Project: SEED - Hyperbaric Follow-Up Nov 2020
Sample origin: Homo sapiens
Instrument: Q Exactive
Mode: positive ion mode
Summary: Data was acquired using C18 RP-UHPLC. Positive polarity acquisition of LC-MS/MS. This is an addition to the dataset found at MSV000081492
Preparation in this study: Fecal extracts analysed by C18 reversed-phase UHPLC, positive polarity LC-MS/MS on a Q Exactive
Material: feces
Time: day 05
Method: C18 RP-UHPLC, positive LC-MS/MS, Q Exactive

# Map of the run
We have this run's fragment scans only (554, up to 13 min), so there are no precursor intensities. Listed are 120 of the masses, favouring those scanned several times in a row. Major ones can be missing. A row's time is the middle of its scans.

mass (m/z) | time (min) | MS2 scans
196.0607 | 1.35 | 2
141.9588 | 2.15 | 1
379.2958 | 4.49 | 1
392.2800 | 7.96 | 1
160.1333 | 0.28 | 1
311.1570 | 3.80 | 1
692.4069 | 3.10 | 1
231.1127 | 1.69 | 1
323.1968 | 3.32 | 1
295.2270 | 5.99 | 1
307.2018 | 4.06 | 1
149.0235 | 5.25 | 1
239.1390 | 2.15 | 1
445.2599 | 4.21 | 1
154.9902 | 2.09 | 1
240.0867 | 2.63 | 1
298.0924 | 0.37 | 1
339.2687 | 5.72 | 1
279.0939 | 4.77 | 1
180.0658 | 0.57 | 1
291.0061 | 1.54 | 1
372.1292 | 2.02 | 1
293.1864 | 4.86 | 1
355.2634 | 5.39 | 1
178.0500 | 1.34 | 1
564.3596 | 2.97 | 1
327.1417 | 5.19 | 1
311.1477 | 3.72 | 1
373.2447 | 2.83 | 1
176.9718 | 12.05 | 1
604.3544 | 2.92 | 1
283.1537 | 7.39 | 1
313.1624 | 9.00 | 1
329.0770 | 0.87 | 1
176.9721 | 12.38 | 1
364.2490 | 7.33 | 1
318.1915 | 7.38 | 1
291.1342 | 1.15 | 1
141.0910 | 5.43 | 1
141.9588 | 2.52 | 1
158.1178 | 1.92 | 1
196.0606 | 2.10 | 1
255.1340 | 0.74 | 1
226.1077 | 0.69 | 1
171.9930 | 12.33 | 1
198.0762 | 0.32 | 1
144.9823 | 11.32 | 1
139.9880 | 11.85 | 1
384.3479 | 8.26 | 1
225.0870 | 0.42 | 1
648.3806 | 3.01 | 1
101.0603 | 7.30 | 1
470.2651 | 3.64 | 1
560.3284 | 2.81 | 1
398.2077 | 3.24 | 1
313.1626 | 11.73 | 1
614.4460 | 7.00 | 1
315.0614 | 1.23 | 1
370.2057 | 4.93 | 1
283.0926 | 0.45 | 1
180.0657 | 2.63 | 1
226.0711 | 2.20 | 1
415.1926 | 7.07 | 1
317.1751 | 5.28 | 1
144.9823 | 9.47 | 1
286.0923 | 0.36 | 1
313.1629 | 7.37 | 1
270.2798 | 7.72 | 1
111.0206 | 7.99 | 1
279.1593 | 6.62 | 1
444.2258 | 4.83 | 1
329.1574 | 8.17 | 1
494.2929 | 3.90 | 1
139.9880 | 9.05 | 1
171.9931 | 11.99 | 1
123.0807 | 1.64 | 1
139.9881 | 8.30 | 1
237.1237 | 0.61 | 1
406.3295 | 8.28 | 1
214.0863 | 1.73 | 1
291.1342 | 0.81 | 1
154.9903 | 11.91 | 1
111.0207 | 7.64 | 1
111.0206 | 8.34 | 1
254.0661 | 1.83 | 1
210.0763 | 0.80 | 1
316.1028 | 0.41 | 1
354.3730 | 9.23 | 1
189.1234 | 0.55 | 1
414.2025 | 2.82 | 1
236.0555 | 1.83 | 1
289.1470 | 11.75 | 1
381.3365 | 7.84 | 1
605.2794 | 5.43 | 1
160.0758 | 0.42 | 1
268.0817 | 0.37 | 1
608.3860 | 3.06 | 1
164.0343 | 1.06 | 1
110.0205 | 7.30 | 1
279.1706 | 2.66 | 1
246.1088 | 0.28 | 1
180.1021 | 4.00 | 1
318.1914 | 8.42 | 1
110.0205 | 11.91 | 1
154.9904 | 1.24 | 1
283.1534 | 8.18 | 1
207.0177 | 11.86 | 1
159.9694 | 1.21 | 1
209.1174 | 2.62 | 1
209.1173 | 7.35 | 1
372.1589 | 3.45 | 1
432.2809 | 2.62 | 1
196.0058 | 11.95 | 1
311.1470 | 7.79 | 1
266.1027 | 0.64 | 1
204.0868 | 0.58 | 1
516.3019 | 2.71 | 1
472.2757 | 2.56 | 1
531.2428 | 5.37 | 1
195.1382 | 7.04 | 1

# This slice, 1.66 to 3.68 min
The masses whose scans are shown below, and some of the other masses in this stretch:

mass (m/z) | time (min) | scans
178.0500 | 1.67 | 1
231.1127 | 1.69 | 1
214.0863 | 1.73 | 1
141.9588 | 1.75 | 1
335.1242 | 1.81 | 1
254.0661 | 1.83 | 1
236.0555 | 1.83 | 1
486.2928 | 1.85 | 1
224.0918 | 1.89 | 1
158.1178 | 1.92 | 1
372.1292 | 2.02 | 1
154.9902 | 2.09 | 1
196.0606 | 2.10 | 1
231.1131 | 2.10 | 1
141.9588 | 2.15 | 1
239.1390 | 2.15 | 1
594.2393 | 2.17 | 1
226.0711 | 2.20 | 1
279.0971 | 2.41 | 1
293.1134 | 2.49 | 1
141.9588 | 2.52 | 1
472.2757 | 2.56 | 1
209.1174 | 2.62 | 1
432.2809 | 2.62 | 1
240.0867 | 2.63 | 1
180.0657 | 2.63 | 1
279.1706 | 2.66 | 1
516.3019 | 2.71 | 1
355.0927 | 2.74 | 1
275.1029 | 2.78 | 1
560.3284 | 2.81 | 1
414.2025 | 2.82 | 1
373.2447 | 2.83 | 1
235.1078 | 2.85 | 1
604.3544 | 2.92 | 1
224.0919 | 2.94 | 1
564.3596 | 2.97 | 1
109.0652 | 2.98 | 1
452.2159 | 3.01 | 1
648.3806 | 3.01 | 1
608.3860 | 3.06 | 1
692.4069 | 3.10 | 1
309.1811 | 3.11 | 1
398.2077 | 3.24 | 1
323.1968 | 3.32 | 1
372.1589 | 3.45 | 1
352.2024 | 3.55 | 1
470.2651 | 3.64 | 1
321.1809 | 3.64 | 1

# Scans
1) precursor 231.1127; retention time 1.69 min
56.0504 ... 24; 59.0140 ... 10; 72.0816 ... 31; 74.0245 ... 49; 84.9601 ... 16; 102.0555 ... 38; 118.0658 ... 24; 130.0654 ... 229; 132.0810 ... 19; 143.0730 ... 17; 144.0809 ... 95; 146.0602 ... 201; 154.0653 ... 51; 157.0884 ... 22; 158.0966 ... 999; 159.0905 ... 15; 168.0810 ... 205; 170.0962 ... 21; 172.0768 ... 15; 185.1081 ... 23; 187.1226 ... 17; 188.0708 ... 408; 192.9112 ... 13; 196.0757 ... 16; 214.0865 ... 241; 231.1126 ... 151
C13H14N2O2, seen as [M+H]+. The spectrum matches Tetrahydroharman-3-carboxylic acid, CC1NC(C(=O)O)Cc2c1[nH]c1ccccc21 (MSI level 2).
Peaks: 56.0504 = C3H6N+ | 74.0245 = C2H4NO2+ | 102.0555 = C4H8NO2+ | 118.0658 = C8H8N+ | 130.0654 = C9H8N+ indolylmethyl (quinolinium) | 132.0810 = C9H10N+ (loss of C4H5NO2) | 144.0809 = C10H10N+ (loss of C3H5NO2) | 146.0602 = C9H8NO+ (loss of C4H7NO) | 154.0653 = C11H8N+ (loss of C2H7NO2) | 158.0966 = C11H12N+ (loss of C2H3NO2) | 168.0810 = C12H10N+ (loss of CH5NO2) | 170.0962 = C12H12N+ (loss of CH3NO2) | 172.0768 = C11H10NO+ (loss of C2H5NO) | 185.1081 = C12H13N2+ (loss of CH2O2) | 187.1226 = C12H15N2+ (loss of CO2) | 188.0708 = C11H10NO2+ (loss of C2H5N) | 196.0757 = C13H10NO+ (loss of H2O + NH3) | 214.0865 = C13H12NO2+ (loss of NH3) | 231.1126 = C13H15N2O2+ (precursor)

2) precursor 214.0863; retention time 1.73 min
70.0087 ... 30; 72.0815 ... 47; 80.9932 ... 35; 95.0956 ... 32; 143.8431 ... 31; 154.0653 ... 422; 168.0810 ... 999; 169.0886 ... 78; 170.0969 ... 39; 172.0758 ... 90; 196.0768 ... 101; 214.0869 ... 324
Appears at about the same time as scan 1, and the two masses fit one molecule, C13H14N2O2, as [M+H]+ there and [M+H-NH3]+ here. So this ion is probably C13H12NO2+.
Peaks: 154.0653 = C11H8N+ (loss of C2H4O2) | 168.0810 = C12H10N+ (loss of CH2O2) | 172.0758 = C11H10NO+ (loss of C2H2O) | 196.0768 = C13H10NO+ (loss of H2O) | 214.0869 = C13H12NO2+ (precursor)

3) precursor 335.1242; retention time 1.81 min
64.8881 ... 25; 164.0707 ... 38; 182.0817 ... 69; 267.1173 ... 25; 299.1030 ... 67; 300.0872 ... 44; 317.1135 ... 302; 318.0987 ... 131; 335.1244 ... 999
Ion formula C16H19N2O6+; adduct and structure open. (p = 0.97).
Peaks: 164.0707 = C9H10NO2+ | 182.0817 = C9H12NO3+ | 299.1030 = C16H15N2O4+ (loss of 2 H2O) | 300.0872 = C16H14NO5+ (loss of H2O + NH3) | 317.1135 = C16H17N2O5+ (loss of H2O) | 318.0987 = C16H16NO6+ (loss of NH3) | 335.1244 = C16H19N2O6+ (precursor)

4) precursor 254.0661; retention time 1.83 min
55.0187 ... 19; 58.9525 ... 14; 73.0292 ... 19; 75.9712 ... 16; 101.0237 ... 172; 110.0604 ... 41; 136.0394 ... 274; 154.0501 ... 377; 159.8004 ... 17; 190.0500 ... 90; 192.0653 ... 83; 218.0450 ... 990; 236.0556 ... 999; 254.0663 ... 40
Likely formula C11H11NO6 ([M+H]+, ion C11H12NO6+). (p = 1.00).
Peaks: 101.0237 = C4H5O3+ | 110.0604 = C6H8NO+ | 136.0394 = C7H6NO2+ | 154.0501 = C7H8NO3+ | 190.0500 = C10H8NO3+ (loss of CH2O2 + H2O) | 192.0653 = C10H10NO3+ (loss of CH2O3) | 218.0450 = C11H8NO4+ (loss of 2 H2O) | 236.0556 = C11H10NO5+ (loss of H2O) | 254.0663 = C11H12NO6+ (precursor)
Candidates for C11H11NO6 [M+H]+, with the chance of each: 5-(3-carboxypropanoylamino)-2-hydroxybenzoic acid, O=C(O)CCC(=O)Nc1ccc(O)c(C(=O)O)c1 0.49 | 4-(3-carboxypropanoylamino)-2-hydroxybenzoic acid, O=C(O)CCC(=O)Nc1ccc(C(=O)O)c(O)c1 0.12 | not listed 0.39

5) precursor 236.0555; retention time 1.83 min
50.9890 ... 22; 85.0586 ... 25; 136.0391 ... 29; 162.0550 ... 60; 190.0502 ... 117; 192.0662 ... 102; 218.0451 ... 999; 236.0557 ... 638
Elutes with scan 4, and together they fit one molecule, C11H11NO6, as [M+H]+ there and [M+H-H2O]+ here. So this ion is probably C11H10NO5+.
Peaks: 162.0550 = C9H8NO2+ (loss of C2H2O3) | 190.0502 = C10H8NO3+ (loss of CH2O2) | 192.0662 = C10H10NO3+ (loss of CO2) | 218.0451 = C11H8NO4+ (loss of H2O) | 236.0557 = C11H10NO5+ (precursor)

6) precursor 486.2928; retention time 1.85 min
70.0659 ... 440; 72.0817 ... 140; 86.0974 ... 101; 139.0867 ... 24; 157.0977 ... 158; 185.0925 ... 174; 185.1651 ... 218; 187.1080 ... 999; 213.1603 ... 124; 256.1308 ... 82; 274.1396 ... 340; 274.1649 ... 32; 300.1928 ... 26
Likely formula C22H39N5O7 ([M+H]+, ion C22H40N5O7+). (p = 1.00). Likely class: Polypeptides.
Peaks: 70.0659 = C4H8N+ | 72.0817 = C4H10N+ | 86.0974 = C5H12N+ | 157.0977 = C7H13N2O2+ | 185.0925 = C8H13N2O3+ | 185.1651 = C10H21N2O+ | 187.1080 = C8H15N2O3+ | 213.1603 = C11H21N2O2+ | 256.1308 = C11H18N3O4+ | 274.1396 = C11H20N3O5+
Candidates for C22H39N5O7 [M+H]+, with the chance of each: CC(C)CC(NC(=O)C(N)C(C)C)C(=O)NC(CO)C(=O)N1CCCC1C(=O)NC(C)C(=O)O 0.11 | CCC(C)C(NC(=O)C(N)C(C)C)C(=O)NC(CO)C(=O)N1CCCC1C(=O)NC(C)C(=O)O (in silico) 0.03 | not listed 0.86

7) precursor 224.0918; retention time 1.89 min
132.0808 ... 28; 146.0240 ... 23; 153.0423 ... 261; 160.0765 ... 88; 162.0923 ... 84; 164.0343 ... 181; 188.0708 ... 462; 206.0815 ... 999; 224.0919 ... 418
Likely formula C11H13NO4 ([M+H]+, ion C11H14NO4+). (p = 0.96).
Peaks: 153.0423 = C7H7NO3+• | 160.0765 = C10H10NO+ (loss of CH2O2 + H2O) | 162.0923 = C10H12NO+ (loss of CH2O3) | 164.0343 = C8H6NO3+ (loss of C3H8O) | 188.0708 = C11H10NO2+ (loss of 2 H2O) | 206.0815 = C11H12NO3+ (loss of H2O) | 224.0919 = C11H14NO4+ (precursor)

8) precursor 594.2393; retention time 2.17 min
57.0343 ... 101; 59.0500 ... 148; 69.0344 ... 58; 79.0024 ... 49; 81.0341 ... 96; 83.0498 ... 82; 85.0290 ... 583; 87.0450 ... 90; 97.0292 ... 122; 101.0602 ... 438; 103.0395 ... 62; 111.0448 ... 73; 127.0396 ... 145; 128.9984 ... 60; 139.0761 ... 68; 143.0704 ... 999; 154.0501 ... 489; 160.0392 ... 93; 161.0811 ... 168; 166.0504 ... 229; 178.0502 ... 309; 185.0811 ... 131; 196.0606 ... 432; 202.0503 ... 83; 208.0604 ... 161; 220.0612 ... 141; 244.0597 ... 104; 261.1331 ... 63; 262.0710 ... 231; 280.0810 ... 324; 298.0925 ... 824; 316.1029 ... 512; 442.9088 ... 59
Likely formula C25H39NO15 ([M+H]+, ion C25H40NO15+). (p = 0.81).
Peaks: 57.0343 = C3H5O+ | 59.0500 = C3H7O+ | 69.0344 = C4H5O+ | 81.0341 = C5H5O+ | 83.0498 = C5H7O+ | 85.0290 = C4H5O2+ | 87.0450 = C4H7O2+ | 97.0292 = C5H5O2+ | 101.0602 = C5H9O2+ | 103.0395 = C4H7O3+ | 111.0448 = C6H7O2+ | 127.0396 = C6H7O3+ | 139.0761 = C8H11O2+ | 143.0704 = C7H11O3+ | 154.0501 = C7H8NO3+ | 160.0392 = C9H6NO2+ | 161.0811 = C7H13O4+ | 166.0504 = C8H8NO3+ | 178.0502 = C9H8NO3+ | 185.0811 = C9H13O4+ | 196.0606 = C9H10NO4+ | 202.0503 = C11H8NO3+ | 208.0604 = C10H10NO4+ | 220.0612 = C11H10NO4+ | 261.1331 = C12H21O6+ | 262.0710 = C13H12NO5+ | 298.0925 = C13H16NO7+ | 316.1029 = C13H18NO8+

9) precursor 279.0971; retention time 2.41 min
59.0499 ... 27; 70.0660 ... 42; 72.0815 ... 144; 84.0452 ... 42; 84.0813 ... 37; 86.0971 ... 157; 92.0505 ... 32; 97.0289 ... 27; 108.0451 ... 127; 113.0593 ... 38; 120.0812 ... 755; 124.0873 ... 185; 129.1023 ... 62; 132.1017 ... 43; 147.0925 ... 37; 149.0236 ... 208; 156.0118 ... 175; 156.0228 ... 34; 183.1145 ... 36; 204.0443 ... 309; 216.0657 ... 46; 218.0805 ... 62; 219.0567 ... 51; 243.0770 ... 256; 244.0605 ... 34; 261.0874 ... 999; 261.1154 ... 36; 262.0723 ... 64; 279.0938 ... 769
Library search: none. No confident formula. Precursor loses H2O to 261.0874, 2 H2O to 243.0770. Low-mass fragments fit 129.1023 C6H13N2O+, 124.0873 C6H10N3+, 120.0812 C8H10N+, 108.0451 C6H6NO+, 86.0971 C5H12N+. Commonly read as 120.0812 (phenylalanine immonium), 86.0971 (leucine or isoleucine immonium), though other structures fit.

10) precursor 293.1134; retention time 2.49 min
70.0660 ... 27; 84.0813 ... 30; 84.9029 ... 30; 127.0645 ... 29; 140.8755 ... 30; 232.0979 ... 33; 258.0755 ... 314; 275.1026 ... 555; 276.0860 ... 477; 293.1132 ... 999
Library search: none. No confident formula. Precursor loses H2O to 275.1026. Low-mass fragments fit 84.0813 C5H10N+.

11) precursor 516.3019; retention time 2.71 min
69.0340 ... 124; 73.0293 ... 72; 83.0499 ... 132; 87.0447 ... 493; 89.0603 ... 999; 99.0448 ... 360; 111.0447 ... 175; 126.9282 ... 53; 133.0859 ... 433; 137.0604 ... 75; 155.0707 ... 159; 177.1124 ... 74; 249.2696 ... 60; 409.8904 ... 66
Best ion formula, uncertain: C22H46NO12+. (p = 0.69).
Peaks: 69.0340 = C4H5O+ | 73.0293 = C3H5O2+ | 83.0499 = C5H7O+ | 87.0447 = C4H7O2+ | 89.0603 = C4H9O2+ | 99.0448 = C5H7O2+ | 111.0447 = C6H7O2+ | 133.0859 = C6H13O3+ | 137.0604 = C8H9O2+ | 155.0707 = C8H11O3+ | 177.1124 = C8H17O4+
Candidates for C22H42O12 [M+NH4]+, with the chance of each: OCCOCCOCCOCCOC1COC2C(OCCOCCOCCOCCO)COC12 0.28 | O=C(CCCCC(=O)OCCOCCOCCOCCO)OCCOCCOCCOCCO 0.06 | OCCOCCOCCOCCOCCOC1COC2C(OCCOCCOCCO)COC12 (in silico) 0.03 | not listed 0.63

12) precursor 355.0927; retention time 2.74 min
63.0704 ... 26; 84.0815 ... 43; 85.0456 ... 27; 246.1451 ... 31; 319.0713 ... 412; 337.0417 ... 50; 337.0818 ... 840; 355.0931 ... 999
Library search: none. Formula candidates: C18H15N2O6+ 0.87. Top candidate: [M+H]+ of C18H14N2O6. Under C18H15N2O6+: assigned ions: 337.0818 C18H13N2O5+, 319.0713 C18H11N2O4+. Precursor loses H2O to 337.0818, 2 H2O to 319.0713.

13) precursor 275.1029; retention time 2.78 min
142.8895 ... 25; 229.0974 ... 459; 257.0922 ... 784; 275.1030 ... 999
Likely formula C14H14N2O4 ([M+H]+, ion C14H15N2O4+). (p = 0.90).
Peaks: 229.0974 = C13H13N2O2+ (loss of CH2O2) | 257.0922 = C14H13N2O3+ (loss of H2O) | 275.1030 = C14H15N2O4+ (precursor)

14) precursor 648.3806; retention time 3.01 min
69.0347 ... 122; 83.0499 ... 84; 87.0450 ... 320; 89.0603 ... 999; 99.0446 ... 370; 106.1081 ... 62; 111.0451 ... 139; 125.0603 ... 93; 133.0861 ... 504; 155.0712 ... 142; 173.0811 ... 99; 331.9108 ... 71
Likely formula C28H54O15 ([M+NH4]+, ion C28H58NO15+). (p = 0.81).
Peaks: 69.0347 = C4H5O+ | 83.0499 = C5H7O+ | 87.0450 = C4H7O2+ | 89.0603 = C4H9O2+ | 99.0446 = C5H7O2+ | 111.0451 = C6H7O2+ | 125.0603 = C7H9O2+ | 133.0861 = C6H13O3+ | 155.0712 = C8H11O3+ | 173.0811 = C8H13O4+

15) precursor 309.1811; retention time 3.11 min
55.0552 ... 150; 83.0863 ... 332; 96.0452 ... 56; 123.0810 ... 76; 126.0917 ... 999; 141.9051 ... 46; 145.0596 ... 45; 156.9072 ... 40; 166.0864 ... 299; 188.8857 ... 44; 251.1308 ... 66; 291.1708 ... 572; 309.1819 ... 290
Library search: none. No confident formula. Precursor loses H2O to 291.1708. Low-mass fragments fit 126.0917 C7H12NO+, 123.0810 C8H11O+.

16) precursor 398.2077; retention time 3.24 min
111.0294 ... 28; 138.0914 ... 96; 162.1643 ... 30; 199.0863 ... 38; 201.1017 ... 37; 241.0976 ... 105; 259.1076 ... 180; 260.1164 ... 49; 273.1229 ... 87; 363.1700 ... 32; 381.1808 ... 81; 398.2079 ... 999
Likely formula C22H27N3O4 ([M+H]+, ion C22H28N3O4+). (p = 0.85).
Peaks: 138.0914 = C8H12NO+ | 199.0863 = C12H11N2O+ | 241.0976 = C14H13N2O2+ | 259.1076 = C14H15N2O3+ | 260.1164 = C14H16N2O3+• | 381.1808 = C22H25N2O4+ (loss of NH3) | 398.2079 = C22H28N3O4+ (precursor)

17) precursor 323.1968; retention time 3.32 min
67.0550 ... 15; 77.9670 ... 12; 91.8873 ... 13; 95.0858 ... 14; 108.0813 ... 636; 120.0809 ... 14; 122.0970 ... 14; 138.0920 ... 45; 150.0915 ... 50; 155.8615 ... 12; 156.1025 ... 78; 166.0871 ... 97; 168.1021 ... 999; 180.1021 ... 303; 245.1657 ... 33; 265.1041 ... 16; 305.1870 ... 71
Best ion formula, uncertain: C17H27N2O4+. (p = 0.64).
Peaks: 108.0813 = C7H10N+ | 138.0920 = C8H12NO+ | 150.0915 = C9H12NO+ | 156.1025 = C8H14NO2+ | 166.0871 = C9H12NO2+ | 168.1021 = C9H14NO2+ | 180.1021 = C10H14NO2+ | 305.1870 = C17H25N2O3+ (loss of H2O)

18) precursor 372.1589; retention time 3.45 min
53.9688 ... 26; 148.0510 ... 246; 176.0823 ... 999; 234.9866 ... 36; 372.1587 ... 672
C19H22ClN5O, seen as [M+H]+; assigned to Trazodone, O=c1n(CCCN2CCN(c3cccc(Cl)c3)CC2)nc2ccccn12. (p = 0.96).
Peaks: 148.0510 = C7H6N3O+ | 176.0823 = C9H10N3O+ | 372.1587 = C19H23ClN5O+ (precursor)
Candidates for C19H22ClN5O [M+H]+, with the chance of each: Trazodone, O=c1n(CCCN2CCN(c3cccc(Cl)c3)CC2)nc2ccccn12 0.96 | not listed 0.04

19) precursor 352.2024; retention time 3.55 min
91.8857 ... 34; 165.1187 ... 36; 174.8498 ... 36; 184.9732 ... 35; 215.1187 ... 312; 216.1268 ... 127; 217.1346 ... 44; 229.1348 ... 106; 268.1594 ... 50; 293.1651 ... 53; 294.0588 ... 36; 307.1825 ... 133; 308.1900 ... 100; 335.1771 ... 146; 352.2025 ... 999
Likely formula C21H25N3O2 ([M+H]+, ion C21H26N3O2+). (p = 0.71).
Peaks: 215.1187 = C13H15N2O+ | 216.1268 = C13H16N2O+• | 217.1346 = C13H17N2O+ | 229.1348 = C14H17N2O+ | 293.1651 = C19H21N2O+ (loss of C2H5NO) | 308.1900 = C20H24N2O+• | 335.1771 = C21H23N2O2+ (loss of NH3) | 352.2025 = C21H26N3O2+ (precursor)

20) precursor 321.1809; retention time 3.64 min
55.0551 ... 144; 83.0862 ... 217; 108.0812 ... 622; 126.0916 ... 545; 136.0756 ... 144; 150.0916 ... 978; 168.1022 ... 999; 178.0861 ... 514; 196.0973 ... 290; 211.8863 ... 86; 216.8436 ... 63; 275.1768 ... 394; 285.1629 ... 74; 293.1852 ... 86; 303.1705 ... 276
Likely formula C17H24N2O4 ([M+H]+, ion C17H25N2O4+). (p = 0.91).
Peaks: 55.0551 = C4H7+ | 83.0862 = C6H11+ | 108.0812 = C7H10N+ | 126.0916 = C7H12NO+ | 136.0756 = C8H10NO+ | 150.0916 = C9H12NO+ | 168.1022 = C9H14NO2+ | 178.0861 = C10H12NO2+ | 196.0973 = C10H14NO3+ | 275.1768 = C16H23N2O2+ (loss of CH2O2) | 303.1705 = C17H23N2O3+ (loss of H2O)

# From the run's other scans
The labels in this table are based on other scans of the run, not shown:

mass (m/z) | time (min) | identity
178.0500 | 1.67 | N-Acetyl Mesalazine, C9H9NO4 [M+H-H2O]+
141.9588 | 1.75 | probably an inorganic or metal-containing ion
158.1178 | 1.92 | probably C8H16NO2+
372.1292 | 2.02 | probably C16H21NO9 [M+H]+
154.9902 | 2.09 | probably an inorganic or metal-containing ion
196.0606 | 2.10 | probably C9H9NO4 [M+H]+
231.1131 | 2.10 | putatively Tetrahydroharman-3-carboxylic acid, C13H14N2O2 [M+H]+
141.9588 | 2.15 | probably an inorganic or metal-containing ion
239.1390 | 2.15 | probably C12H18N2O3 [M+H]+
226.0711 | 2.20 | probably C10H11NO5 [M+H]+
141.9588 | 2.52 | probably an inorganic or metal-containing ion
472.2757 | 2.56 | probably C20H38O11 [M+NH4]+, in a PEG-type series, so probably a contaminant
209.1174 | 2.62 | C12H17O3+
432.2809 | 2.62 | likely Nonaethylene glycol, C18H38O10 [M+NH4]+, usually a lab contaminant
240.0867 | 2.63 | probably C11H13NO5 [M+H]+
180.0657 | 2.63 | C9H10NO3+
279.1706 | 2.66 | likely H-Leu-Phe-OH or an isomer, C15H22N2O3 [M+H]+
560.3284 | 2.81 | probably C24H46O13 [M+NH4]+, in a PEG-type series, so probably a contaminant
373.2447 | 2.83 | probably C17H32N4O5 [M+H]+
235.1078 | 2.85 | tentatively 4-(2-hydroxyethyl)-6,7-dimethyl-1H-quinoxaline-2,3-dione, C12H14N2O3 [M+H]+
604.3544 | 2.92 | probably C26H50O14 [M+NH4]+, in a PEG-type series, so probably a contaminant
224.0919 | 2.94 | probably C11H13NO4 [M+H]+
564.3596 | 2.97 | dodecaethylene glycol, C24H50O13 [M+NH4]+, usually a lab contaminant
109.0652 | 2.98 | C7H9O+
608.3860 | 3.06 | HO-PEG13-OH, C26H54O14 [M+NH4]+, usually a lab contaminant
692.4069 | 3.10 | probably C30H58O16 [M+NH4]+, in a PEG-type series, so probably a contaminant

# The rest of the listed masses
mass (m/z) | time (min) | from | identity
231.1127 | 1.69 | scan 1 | putatively Tetrahydroharman-3-carboxylic acid, C13H14N2O2 [M+H]+
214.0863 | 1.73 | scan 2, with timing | probably [M+H-NH3]+ of the molecule that gives 231.1127 (putatively Tetrahydroharman-3-carboxylic acid)
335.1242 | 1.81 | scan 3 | C16H19N2O6+
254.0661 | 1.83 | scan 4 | probably C11H11NO6 [M+H]+
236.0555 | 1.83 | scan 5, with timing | probably [M+H-H2O]+ of the molecule that gives 254.0661 (C11H11NO6)
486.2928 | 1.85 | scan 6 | probably C22H39N5O7 [M+H]+
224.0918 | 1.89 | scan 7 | probably C11H13NO4 [M+H]+
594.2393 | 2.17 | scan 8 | probably C25H39NO15 [M+H]+
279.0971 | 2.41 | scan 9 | unknown
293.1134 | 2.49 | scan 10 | unknown
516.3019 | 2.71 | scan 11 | tentatively C22H46NO12+, in a PEG-type series, so probably a contaminant
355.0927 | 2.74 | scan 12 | unknown
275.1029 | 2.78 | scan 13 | probably C14H14N2O4 [M+H]+
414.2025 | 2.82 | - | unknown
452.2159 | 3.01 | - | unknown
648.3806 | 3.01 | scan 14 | probably C28H54O15 [M+NH4]+, in a PEG-type series, so probably a contaminant
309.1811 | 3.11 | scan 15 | unknown
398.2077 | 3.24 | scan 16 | probably C22H27N3O4 [M+H]+
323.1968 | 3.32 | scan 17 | tentatively C17H27N2O4+
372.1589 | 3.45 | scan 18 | Trazodone, C19H22ClN5O [M+H]+
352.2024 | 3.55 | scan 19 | probably C21H25N3O2 [M+H]+
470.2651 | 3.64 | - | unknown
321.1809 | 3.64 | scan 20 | probably C17H24N2O4 [M+H]+

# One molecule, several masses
- At 1.69 min, 2 masses probably come from one molecule, putatively Tetrahydroharman-3-carboxylic acid (C13H14N2O2): 231.1127 [M+H]+ and 214.0863 [M+H-NH3]+.
- At 1.83 min, 2 masses probably come from one molecule, C11H11NO6: 254.0661 [M+H]+ and 236.0555 [M+H-H2O]+.